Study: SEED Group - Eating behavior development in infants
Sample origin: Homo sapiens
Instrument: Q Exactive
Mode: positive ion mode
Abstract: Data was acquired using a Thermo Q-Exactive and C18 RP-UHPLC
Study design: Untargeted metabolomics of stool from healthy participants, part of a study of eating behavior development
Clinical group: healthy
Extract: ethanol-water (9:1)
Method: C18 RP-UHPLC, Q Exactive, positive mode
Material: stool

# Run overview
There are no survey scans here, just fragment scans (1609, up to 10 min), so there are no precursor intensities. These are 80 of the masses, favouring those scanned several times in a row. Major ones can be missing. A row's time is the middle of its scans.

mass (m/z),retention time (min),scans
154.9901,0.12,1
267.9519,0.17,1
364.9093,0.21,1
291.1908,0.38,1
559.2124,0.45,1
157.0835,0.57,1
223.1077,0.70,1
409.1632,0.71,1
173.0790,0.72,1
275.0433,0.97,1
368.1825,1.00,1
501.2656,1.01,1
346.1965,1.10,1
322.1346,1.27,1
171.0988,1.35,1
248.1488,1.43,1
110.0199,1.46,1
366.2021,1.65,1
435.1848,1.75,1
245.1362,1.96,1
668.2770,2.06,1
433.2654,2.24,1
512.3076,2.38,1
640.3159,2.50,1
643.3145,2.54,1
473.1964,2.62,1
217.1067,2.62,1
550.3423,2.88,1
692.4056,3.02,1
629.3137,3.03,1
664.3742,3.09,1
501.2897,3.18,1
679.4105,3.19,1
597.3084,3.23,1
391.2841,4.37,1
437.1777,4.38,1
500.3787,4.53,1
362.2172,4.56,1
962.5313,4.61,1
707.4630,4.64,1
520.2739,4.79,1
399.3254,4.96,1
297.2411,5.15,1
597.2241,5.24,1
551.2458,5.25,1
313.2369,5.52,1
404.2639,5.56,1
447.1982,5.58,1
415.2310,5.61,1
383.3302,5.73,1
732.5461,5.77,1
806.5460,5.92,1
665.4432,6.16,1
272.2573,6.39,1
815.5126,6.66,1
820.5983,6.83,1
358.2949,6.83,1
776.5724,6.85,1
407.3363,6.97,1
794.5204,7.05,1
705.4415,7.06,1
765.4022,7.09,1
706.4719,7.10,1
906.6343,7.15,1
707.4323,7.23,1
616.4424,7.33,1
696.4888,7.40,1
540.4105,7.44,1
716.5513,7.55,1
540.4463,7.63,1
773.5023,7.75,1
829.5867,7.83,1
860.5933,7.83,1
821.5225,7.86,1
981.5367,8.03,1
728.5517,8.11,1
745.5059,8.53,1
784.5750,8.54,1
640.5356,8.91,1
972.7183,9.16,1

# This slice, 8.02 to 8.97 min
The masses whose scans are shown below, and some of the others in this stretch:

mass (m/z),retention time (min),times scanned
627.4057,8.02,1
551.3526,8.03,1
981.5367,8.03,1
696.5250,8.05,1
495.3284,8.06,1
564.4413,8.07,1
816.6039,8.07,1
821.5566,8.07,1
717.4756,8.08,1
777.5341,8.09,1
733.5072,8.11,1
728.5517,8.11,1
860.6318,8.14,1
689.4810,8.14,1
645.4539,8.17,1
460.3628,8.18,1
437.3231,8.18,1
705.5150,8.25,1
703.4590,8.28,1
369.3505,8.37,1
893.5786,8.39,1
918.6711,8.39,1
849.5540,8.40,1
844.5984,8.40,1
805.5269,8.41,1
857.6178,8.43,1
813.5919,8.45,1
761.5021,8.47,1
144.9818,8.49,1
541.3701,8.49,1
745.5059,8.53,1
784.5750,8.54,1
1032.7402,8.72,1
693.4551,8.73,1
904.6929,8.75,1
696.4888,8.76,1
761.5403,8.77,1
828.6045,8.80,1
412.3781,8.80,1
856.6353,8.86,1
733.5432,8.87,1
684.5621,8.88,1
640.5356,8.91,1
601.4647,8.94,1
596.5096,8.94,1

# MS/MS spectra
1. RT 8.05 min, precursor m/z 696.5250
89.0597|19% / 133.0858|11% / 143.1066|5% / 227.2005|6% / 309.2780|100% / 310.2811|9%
[M+NH4]+ of C36H70O11; a weak lead is CCCCCCCCC=CCCCCCCCC(=O)OCCOCCOCCOCCOCCOCCOCCOCCOCCO or something close to it. Estimated probability 0.65. Likely class: Fatty Acyls.
Assigned peaks:
  89.0597 C4H9O2+
  143.1066 C8H15O2+
  227.2005 C14H27O2+
  309.2780 C20H37O2+

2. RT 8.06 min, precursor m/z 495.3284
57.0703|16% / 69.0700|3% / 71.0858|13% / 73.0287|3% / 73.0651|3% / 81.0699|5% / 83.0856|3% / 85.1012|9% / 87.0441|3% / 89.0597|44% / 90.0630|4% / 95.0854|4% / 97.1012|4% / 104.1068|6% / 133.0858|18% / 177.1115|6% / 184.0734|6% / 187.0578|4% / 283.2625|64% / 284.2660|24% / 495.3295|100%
C26H48NaO7+; most likely C26H48O7 as [M+Na]+. No structure assigned. Estimated probability 0.70.
Assigned peaks:
  57.0703 C4H9+
  69.0700 C5H9+
  71.0858 C5H11+
  73.0287 C3H5O2+
  73.0651 C4H9O+
  81.0699 C6H9+
  83.0856 C6H11+
  85.1012 C6H13+
  87.0441 C4H7O2+
  95.0854 C7H11+
  97.1012 C7H13+
  187.0578 C6H12NaO5+
  283.2625 C18H35O2+
  495.3295 C26H48NaO7+ precursor

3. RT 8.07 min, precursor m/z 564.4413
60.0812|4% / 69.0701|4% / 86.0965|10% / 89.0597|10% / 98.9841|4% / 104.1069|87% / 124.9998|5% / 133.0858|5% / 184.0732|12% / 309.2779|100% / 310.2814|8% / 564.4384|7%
Tentative composition C30H63NO6P+. This scan alone may not settle the call. Estimated probability 0.56.
Assigned peaks:
  60.0812 C3H10N+
  69.0701 C5H9+
  86.0965 C5H12N+
  98.9841 H4O4P+
  104.1069 C5H14NO+
  124.9998 C2H6O4P+
  184.0732 C5H15NO4P+
  309.2779 C20H37O2+
  564.4384 C30H63NO6P+ precursor

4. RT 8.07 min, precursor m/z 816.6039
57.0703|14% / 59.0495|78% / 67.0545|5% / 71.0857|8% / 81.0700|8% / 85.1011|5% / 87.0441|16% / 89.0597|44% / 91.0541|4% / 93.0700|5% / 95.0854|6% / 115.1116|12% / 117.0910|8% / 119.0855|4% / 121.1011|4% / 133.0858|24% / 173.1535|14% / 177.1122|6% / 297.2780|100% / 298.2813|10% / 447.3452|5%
C41H86NO14+; most likely C41H82O14 as [M+NH4]+. No structure assigned. Estimated probability 0.83.
Ranked candidates for C41H82O14 [M+NH4]+:
  CCCCCCCCCCCCCCCCC(=O)OCCOCCOCCOCCOCCOCCOCCOCCOCCOCCOCCOCCO (in silico), p=0.13
  not listed, p=0.87
Assigned peaks:
  57.0703 C4H9+
  59.0495 C3H7O+
  67.0545 C5H7+
  71.0857 C5H11+
  81.0700 C6H9+
  85.1011 C6H13+
  87.0441 C4H7O2+
  89.0597 C4H9O2+
  91.0541 C7H7+
  93.0700 C7H9+
  95.0854 C7H11+
  115.1116 C7H15O+
  117.0910 C6H13O2+
  119.0855 C9H11+
  121.1011 C9H13+
  173.1535 C10H21O2+
  177.1122 C8H17O4+
  297.2780 C19H37O2+
  447.3452 C28H47O4+

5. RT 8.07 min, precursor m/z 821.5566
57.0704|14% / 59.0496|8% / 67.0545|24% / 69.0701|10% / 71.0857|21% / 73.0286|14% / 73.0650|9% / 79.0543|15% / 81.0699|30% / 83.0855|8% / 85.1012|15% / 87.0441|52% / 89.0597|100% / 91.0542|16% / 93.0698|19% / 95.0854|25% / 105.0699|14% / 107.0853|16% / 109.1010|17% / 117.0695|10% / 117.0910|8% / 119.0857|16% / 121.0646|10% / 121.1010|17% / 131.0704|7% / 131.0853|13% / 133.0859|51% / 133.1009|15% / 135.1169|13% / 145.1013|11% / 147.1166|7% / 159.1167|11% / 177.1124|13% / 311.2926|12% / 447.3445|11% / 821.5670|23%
Comes out with scan 4, and together they fit one molecule, C41H82O14, as [M+NH4]+ there and [M+Na]+ here. That would make the ion C41H82NaO14+.
Assigned peaks:
  57.0704 C4H9+
  59.0496 C3H7O+
  67.0545 C5H7+
  69.0701 C5H9+
  71.0857 C5H11+
  73.0286 C3H5O2+
  73.0650 C4H9O+
  79.0543 C6H7+
  81.0699 C6H9+
  83.0855 C6H11+
  85.1012 C6H13+
  87.0441 C4H7O2+
  89.0597 C4H9O2+
  91.0542 C7H7+
  93.0698 C7H9+
  95.0854 C7H11+
  105.0699 C8H9+
  107.0853 C8H11+
  109.1010 C8H13+
  117.0695 C9H9+
  117.0910 C6H13O2+
  119.0857 C9H11+
  121.0646 C8H9O+
  121.1010 C9H13+
  131.0704 C6H11O3+
  131.0853 C10H11+
  135.1169 C10H15+
  145.1013 C11H13+
  147.1166 C11H15+
  159.1167 C12H15+
  177.1124 C8H17O4+
  821.5670 C41H82NaO14+ precursor

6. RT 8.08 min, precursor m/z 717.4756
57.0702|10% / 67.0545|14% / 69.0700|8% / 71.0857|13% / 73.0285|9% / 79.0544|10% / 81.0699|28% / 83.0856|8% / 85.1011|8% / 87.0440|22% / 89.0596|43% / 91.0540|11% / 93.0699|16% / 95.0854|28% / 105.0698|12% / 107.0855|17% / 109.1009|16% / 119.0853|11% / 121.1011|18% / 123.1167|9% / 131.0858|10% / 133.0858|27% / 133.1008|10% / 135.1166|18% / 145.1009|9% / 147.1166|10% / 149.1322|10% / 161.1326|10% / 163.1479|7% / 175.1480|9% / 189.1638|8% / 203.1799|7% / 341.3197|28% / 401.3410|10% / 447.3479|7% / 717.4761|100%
[M+Na]+ of C36H70O12; a weak lead is CCCCCCCCCCCC(=O)OCCOCCOCCOCCOCCOCCOCCOCCOCCOC(=O)CCCCC or something close to it. This ion alone may not settle the call. Estimated probability 0.62.
Assigned peaks:
  57.0702 C4H9+
  67.0545 C5H7+
  69.0700 C5H9+
  71.0857 C5H11+
  73.0285 C3H5O2+
  79.0544 C6H7+
  81.0699 C6H9+
  83.0856 C6H11+
  85.1011 C6H13+
  87.0440 C4H7O2+
  89.0596 C4H9O2+
  91.0540 C7H7+
  93.0699 C7H9+
  95.0854 C7H11+
  105.0698 C8H9+
  107.0855 C8H11+
  109.1009 C8H13+
  119.0853 C9H11+
  121.1011 C9H13+
  123.1167 C9H15+
  131.0858 C10H11+
  135.1166 C10H15+
  145.1009 C11H13+
  147.1166 C11H15+
  149.1322 C11H17+
  161.1326 C12H17+
  163.1479 C12H19+
  175.1480 C13H19+
  189.1638 C14H21+
  203.1799 C15H23+
  341.3197 C25H41+
  717.4761 C36H70NaO12+ precursor

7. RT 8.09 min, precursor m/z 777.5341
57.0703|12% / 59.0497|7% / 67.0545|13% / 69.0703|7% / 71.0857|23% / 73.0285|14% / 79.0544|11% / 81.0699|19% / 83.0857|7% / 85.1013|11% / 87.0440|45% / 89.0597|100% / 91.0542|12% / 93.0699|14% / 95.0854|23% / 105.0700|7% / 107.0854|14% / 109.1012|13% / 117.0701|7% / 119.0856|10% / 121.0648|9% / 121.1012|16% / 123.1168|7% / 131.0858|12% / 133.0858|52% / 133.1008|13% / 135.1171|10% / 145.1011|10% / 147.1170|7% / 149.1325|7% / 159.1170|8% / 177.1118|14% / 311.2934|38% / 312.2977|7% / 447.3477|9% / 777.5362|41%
Tentative composition C39H78NaO13+. This ion alone may not settle the call. Estimated probability 0.70.
Assigned peaks:
  57.0703 C4H9+
  59.0497 C3H7O+
  67.0545 C5H7+
  69.0703 C5H9+
  71.0857 C5H11+
  73.0285 C3H5O2+
  79.0544 C6H7+
  81.0699 C6H9+
  83.0857 C6H11+
  85.1013 C6H13+
  87.0440 C4H7O2+
  89.0597 C4H9O2+
  91.0542 C7H7+
  93.0699 C7H9+
  95.0854 C7H11+
  105.0700 C8H9+
  107.0854 C8H11+
  109.1012 C8H13+
  117.0701 C9H9+
  119.0856 C9H11+
  121.0648 C8H9O+
  121.1012 C9H13+
  123.1168 C9H15+
  131.0858 C10H11+
  135.1171 C10H15+
  145.1011 C11H13+
  147.1170 C11H15+
  149.1325 C11H17+
  159.1170 C12H15+
  177.1118 C8H17O4+
  311.2934 C20H39O2+
  777.5362 C39H78NaO13+ precursor

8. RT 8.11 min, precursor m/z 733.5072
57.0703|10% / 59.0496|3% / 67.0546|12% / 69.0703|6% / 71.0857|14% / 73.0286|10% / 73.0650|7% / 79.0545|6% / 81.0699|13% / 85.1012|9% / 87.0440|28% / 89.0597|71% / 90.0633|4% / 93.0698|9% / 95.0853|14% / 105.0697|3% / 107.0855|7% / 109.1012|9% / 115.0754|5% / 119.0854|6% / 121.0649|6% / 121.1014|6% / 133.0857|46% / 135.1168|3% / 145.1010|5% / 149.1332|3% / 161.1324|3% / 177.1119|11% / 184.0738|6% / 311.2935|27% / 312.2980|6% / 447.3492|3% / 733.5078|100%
C37H74NaO12+; most likely C37H74O12 as [M+Na]+. No structure assigned. This ion alone may not settle the call. Estimated probability 0.81.
Assigned peaks:
  57.0703 C4H9+
  59.0496 C3H7O+
  67.0546 C5H7+
  69.0703 C5H9+
  71.0857 C5H11+
  73.0286 C3H5O2+
  73.0650 C4H9O+
  79.0545 C6H7+
  81.0699 C6H9+
  85.1012 C6H13+
  87.0440 C4H7O2+
  89.0597 C4H9O2+
  93.0698 C7H9+
  95.0853 C7H11+
  105.0697 C8H9+
  107.0855 C8H11+
  109.1012 C8H13+
  115.0754 C6H11O2+
  119.0854 C9H11+
  121.0649 C8H9O+
  121.1014 C9H13+
  135.1168 C10H15+
  145.1010 C11H13+
  149.1332 C11H17+
  161.1324 C12H17+
  177.1119 C8H17O4+
  311.2935 C20H39O2+
  733.5078 C37H74NaO12+ precursor

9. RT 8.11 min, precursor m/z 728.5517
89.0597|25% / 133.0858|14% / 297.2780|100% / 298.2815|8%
Appears at about the same time as scan 8, and together they fit one molecule, C37H74O12, as [M+Na]+ there and [M+NH4]+ here. That would make the ion C37H78NO12+.
Ranked candidates for C37H74O12 [M+NH4]+:
  CCCCCCCCCCCCCCCCC(=O)OCCOCCOCCOCCOCCOCCOCCOCCOCCOCCO (in silico), p=0.19
  not listed, p=0.81
Assigned peaks:
  89.0597 C4H9O2+
  297.2780 C19H37O2+

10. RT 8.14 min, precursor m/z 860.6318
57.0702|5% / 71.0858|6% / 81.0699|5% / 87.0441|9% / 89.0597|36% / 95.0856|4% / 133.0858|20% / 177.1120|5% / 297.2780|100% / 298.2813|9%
C43H90NO15+; most likely C43H86O15 as [M+NH4]+. No structure assigned. Estimated probability 0.81.
Ranked candidates for C43H86O15 [M+NH4]+:
  CCCCCCCCCCCCCCCCC(=O)OCCOCCOCCOCCOCCOCCOCCOCCOCCOCCOCCOCCOCCO (in silico), p=0.18
  not listed, p=0.82
Assigned peaks:
  57.0702 C4H9+
  71.0858 C5H11+
  81.0699 C6H9+
  87.0441 C4H7O2+
  89.0597 C4H9O2+
  95.0856 C7H11+
  177.1120 C8H17O4+
  297.2780 C19H37O2+

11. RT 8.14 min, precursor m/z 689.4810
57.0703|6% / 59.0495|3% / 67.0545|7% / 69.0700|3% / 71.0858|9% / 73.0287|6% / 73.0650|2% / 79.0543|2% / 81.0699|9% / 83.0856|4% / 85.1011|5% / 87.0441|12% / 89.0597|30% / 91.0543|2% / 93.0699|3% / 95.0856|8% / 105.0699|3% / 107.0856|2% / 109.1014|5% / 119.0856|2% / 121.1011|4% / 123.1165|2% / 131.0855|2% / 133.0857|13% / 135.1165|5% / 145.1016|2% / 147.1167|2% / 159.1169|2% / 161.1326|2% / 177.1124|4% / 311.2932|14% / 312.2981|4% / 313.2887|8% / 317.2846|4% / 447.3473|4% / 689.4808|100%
Formula candidates: C37H69O11+ 0.51. Top candidate: [M+H]+ of C37H68O11. If C37H69O11+: assigned ions: 317.2846 C22H37O+, 313.2887 C23H37+, 311.2932 C20H39O2+, 161.1326 C12H17+, 159.1169 C12H15+, 147.1167 C11H15+, 145.1016 C11H13+, 135.1165 C10H15+, 131.0855 C10H11+, 123.1165 C9H15+, 121.1011 C9H13+, 119.0856 C9H11+, 109.1014 C8H13+, 107.0856 C8H11+, 105.0699 C8H9+, 95.0856 C7H11+, 93.0699 C7H9+, 91.0543 C7H7+, 87.0441 C4H7O2+, 85.1011 C6H13+, 83.0856 C6H11+, 81.0699 C6H9+, 79.0543 C6H7+, 73.0650 C4H9O+, 73.0287 C3H5O2+, 71.0858 C5H11+, 69.0700 C5H9+, 67.0545 C5H7+, 59.0495 C3H7O+, 57.0703 C4H9+.

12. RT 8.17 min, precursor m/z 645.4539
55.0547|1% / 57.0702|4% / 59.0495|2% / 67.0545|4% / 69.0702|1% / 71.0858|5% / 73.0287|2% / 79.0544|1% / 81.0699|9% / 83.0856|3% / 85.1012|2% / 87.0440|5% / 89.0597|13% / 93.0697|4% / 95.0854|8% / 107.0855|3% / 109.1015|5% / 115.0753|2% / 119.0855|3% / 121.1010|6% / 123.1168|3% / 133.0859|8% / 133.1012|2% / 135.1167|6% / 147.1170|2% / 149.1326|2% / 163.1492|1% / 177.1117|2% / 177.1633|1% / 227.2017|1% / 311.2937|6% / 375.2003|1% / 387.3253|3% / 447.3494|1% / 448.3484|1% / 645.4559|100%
Tentative composition C33H66NaO10+. This ion alone may not settle the call. Estimated probability 0.69.
Assigned peaks:
  55.0547 C4H7+
  57.0702 C4H9+
  59.0495 C3H7O+
  67.0545 C5H7+
  69.0702 C5H9+
  71.0858 C5H11+
  73.0287 C3H5O2+
  79.0544 C6H7+
  81.0699 C6H9+
  83.0856 C6H11+
  85.1012 C6H13+
  87.0440 C4H7O2+
  89.0597 C4H9O2+
  93.0697 C7H9+
  95.0854 C7H11+
  107.0855 C8H11+
  109.1015 C8H13+
  115.0753 C6H11O2+
  119.0855 C9H11+
  121.1010 C9H13+
  123.1168 C9H15+
  135.1167 C10H15+
  147.1170 C11H15+
  149.1326 C11H17+
  177.1117 C8H17O4+
  177.1633 C13H21+
  311.2937 C20H39O2+
  375.2003 C16H32NaO8+
  645.4559 C33H66NaO10+ precursor

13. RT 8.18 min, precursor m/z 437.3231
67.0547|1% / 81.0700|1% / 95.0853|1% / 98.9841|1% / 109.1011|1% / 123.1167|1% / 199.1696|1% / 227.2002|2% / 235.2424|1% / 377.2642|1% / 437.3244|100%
Tentative composition C24H46NaO5+. Estimated probability 0.68.
Assigned peaks:
  67.0547 C5H7+
  81.0700 C6H9+
  95.0853 C7H11+
  109.1011 C8H13+
  123.1167 C9H15+
  199.1696 C12H23O2+
  227.2002 C14H27O2+
  235.2424 C17H31+
  377.2642 C21H38NaO4+ (C3H8O lost)
  437.3244 C24H46NaO5+ precursor

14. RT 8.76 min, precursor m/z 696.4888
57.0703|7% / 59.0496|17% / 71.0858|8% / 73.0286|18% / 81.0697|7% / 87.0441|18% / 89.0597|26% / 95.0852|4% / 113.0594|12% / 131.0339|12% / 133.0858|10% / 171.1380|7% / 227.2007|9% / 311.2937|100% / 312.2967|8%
Formula candidates: C35H70NO12+ 0.52. Top candidate: [M+NH4]+ of C35H66O12. If C35H70NO12+: fragment formulas: 311.2937 C20H39O2+, 227.2007 C14H27O2+, 171.1380 C10H19O2+, 131.0339 C5H7O4+, 113.0594 C6H9O2+, 95.0852 C7H11+, 89.0597 C4H9O2+, 87.0441 C4H7O2+, 81.0697 C6H9+, 73.0286 C3H5O2+, 71.0858 C5H11+, 59.0496 C3H7O+, 57.0703 C4H9+.

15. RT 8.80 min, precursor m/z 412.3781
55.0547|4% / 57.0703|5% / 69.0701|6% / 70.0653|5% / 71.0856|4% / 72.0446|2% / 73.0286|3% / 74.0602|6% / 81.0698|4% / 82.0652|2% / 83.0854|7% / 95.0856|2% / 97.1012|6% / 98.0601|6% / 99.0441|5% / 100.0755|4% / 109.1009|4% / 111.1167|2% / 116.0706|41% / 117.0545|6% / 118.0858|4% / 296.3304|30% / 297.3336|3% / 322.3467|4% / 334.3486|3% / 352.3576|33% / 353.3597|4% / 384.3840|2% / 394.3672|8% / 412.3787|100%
Ion formula C25H50NO3+; adduct and structure open. Estimated probability 0.99.
Assigned peaks:
  55.0547 C4H7+
  57.0703 C4H9+
  69.0701 C5H9+
  70.0653 C4H8N+
  71.0856 C5H11+
  72.0446 C3H6NO+
  73.0286 C3H5O2+
  74.0602 C3H8NO+
  81.0698 C6H9+
  82.0652 C5H8N+
  83.0854 C6H11+
  95.0856 C7H11+
  97.1012 C7H13+
  98.0601 C5H8NO+
  99.0441 C5H7O2+
  100.0755 C5H10NO+
  109.1009 C8H13+
  111.1167 C8H15+
  116.0706 C5H10NO2+
  117.0545 C5H9O3+
  118.0858 C5H12NO2+
  296.3304 C20H42N+
  322.3467 C22H44N+ (C3H6O3 lost)
  352.3576 C23H46NO+ (C2H4O2 lost)
  384.3840 C24H50NO2+ (CO lost)
  394.3672 C25H48NO2+ (H2O lost)
  412.3787 C25H50NO3+ precursor

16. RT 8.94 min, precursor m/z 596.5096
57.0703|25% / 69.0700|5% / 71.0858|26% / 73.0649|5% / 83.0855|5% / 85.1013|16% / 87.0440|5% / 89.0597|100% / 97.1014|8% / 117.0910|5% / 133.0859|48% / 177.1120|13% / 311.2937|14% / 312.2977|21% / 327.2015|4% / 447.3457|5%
C32H70NO8+; most likely C32H66O8 as [M+NH4]+. No structure assigned. Estimated probability 0.97. Likely class: Organooxygen compounds.
Ranked candidates for C32H66O8 [M+NH4]+:
  CCCCCCCCCCCCCCCCCCOCCOCCOCCOCCOCCOCCOCCO, p=0.51
  not listed, p=0.49
Assigned peaks:
  57.0703 C4H9+
  69.0700 C5H9+
  71.0858 C5H11+
  73.0649 C4H9O+
  83.0855 C6H11+
  85.1013 C6H13+
  87.0440 C4H7O2+
  97.1014 C7H13+
  117.0910 C6H13O2+
  311.2937 C20H39O2+
  327.2015 C14H31O8+

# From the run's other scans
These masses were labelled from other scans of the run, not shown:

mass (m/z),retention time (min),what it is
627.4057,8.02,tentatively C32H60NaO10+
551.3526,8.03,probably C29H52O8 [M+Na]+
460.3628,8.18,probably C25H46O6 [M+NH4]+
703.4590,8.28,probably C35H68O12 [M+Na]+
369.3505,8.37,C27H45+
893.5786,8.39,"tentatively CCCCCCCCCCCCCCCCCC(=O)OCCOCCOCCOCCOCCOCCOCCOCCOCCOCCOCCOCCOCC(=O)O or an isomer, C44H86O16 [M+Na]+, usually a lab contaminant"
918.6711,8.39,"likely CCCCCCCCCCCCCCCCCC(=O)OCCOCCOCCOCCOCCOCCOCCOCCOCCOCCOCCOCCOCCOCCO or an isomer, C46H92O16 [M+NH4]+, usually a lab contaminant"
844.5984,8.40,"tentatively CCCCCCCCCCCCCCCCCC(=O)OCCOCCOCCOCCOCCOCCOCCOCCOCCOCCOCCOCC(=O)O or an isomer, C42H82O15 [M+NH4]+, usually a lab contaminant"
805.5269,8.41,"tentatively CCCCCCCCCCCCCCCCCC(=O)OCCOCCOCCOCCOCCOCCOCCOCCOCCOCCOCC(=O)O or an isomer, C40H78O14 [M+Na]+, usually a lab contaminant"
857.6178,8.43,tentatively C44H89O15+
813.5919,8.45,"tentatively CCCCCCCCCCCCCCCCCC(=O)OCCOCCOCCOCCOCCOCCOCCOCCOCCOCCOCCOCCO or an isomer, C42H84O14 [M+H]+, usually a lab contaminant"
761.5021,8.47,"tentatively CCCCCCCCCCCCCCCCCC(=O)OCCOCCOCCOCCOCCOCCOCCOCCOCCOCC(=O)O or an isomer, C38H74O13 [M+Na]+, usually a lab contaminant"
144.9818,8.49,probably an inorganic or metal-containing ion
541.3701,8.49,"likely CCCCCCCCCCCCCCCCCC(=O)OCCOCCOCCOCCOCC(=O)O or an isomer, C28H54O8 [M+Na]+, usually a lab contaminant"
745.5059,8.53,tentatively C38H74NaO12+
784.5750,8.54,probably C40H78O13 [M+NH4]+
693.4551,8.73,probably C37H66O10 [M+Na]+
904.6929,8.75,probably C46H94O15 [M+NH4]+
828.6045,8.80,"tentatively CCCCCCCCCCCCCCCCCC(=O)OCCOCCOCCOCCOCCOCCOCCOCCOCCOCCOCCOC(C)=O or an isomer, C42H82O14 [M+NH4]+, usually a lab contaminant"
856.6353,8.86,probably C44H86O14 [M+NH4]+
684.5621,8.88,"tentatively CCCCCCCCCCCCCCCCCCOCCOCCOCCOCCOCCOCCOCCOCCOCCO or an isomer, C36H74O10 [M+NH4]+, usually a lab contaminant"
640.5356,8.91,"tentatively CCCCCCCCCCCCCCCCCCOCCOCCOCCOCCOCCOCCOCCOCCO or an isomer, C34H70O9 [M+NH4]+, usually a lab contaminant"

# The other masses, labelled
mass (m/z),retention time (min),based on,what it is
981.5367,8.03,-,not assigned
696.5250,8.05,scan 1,"tentatively CCCCCCCCC=CCCCCCCCC(=O)OCCOCCOCCOCCOCCOCCOCCOCCOCCO or an isomer, C36H70O11 [M+NH4]+, usually a lab contaminant"
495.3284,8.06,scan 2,probably C26H48O7 [M+Na]+
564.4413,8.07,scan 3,tentatively C30H63NO6P+
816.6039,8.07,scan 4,probably C41H82O14 [M+NH4]+
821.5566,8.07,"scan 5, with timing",probably [M+Na]+ of the molecule that gives 816.6039 (C41H82O14)
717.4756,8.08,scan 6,"tentatively CCCCCCCCCCCC(=O)OCCOCCOCCOCCOCCOCCOCCOCCOCCOC(=O)CCCCC or an isomer, C36H70O12 [M+Na]+, usually a lab contaminant"
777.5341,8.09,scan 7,tentatively C39H78NaO13+
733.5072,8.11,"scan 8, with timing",probably [M+Na]+ of the molecule that gives 728.5517 (C37H74O12)
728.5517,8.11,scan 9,probably C37H74O12 [M+NH4]+
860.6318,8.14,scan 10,probably C43H86O15 [M+NH4]+
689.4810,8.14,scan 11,not assigned
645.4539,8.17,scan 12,tentatively C33H66NaO10+
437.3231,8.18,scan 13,tentatively C24H46NaO5+
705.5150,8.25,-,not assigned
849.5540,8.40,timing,"probably [M+Na]+ of the molecule that gives 844.5984 (C42H82O15), usually a lab contaminant"
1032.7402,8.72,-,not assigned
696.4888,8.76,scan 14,not assigned
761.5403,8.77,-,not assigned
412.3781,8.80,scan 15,C25H50NO3+
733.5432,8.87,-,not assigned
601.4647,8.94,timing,probably [M+Na]+ of the molecule that gives 596.5096 (C32H66O8)
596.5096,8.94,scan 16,probably C32H66O8 [M+NH4]+

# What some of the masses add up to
- At 8.07 min, 2 masses probably come from one molecule, C41H82O14: 816.6039 [M+NH4]+ and 821.5566 [M+Na]+.
- At 8.11 min, 2 masses probably come from one molecule, C37H74O12: 728.5517 [M+NH4]+ and 733.5072 [M+Na]+.
- At 8.40 min, 2 masses probably come from one molecule, tentatively CCCCCCCCCCCCCCCCCC(=O)OCCOCCOCCOCCOCCOCCOCCOCCOCCOCCOCCOCC(=O)O or an isomer (C42H82O15), usually a lab contaminant: 844.5984 [M+NH4]+ and 849.5540 [M+Na]+.
- At 8.94 min, 2 masses probably come from one molecule, C32H66O8: 596.5096 [M+NH4]+ and 601.4647 [M+Na]+.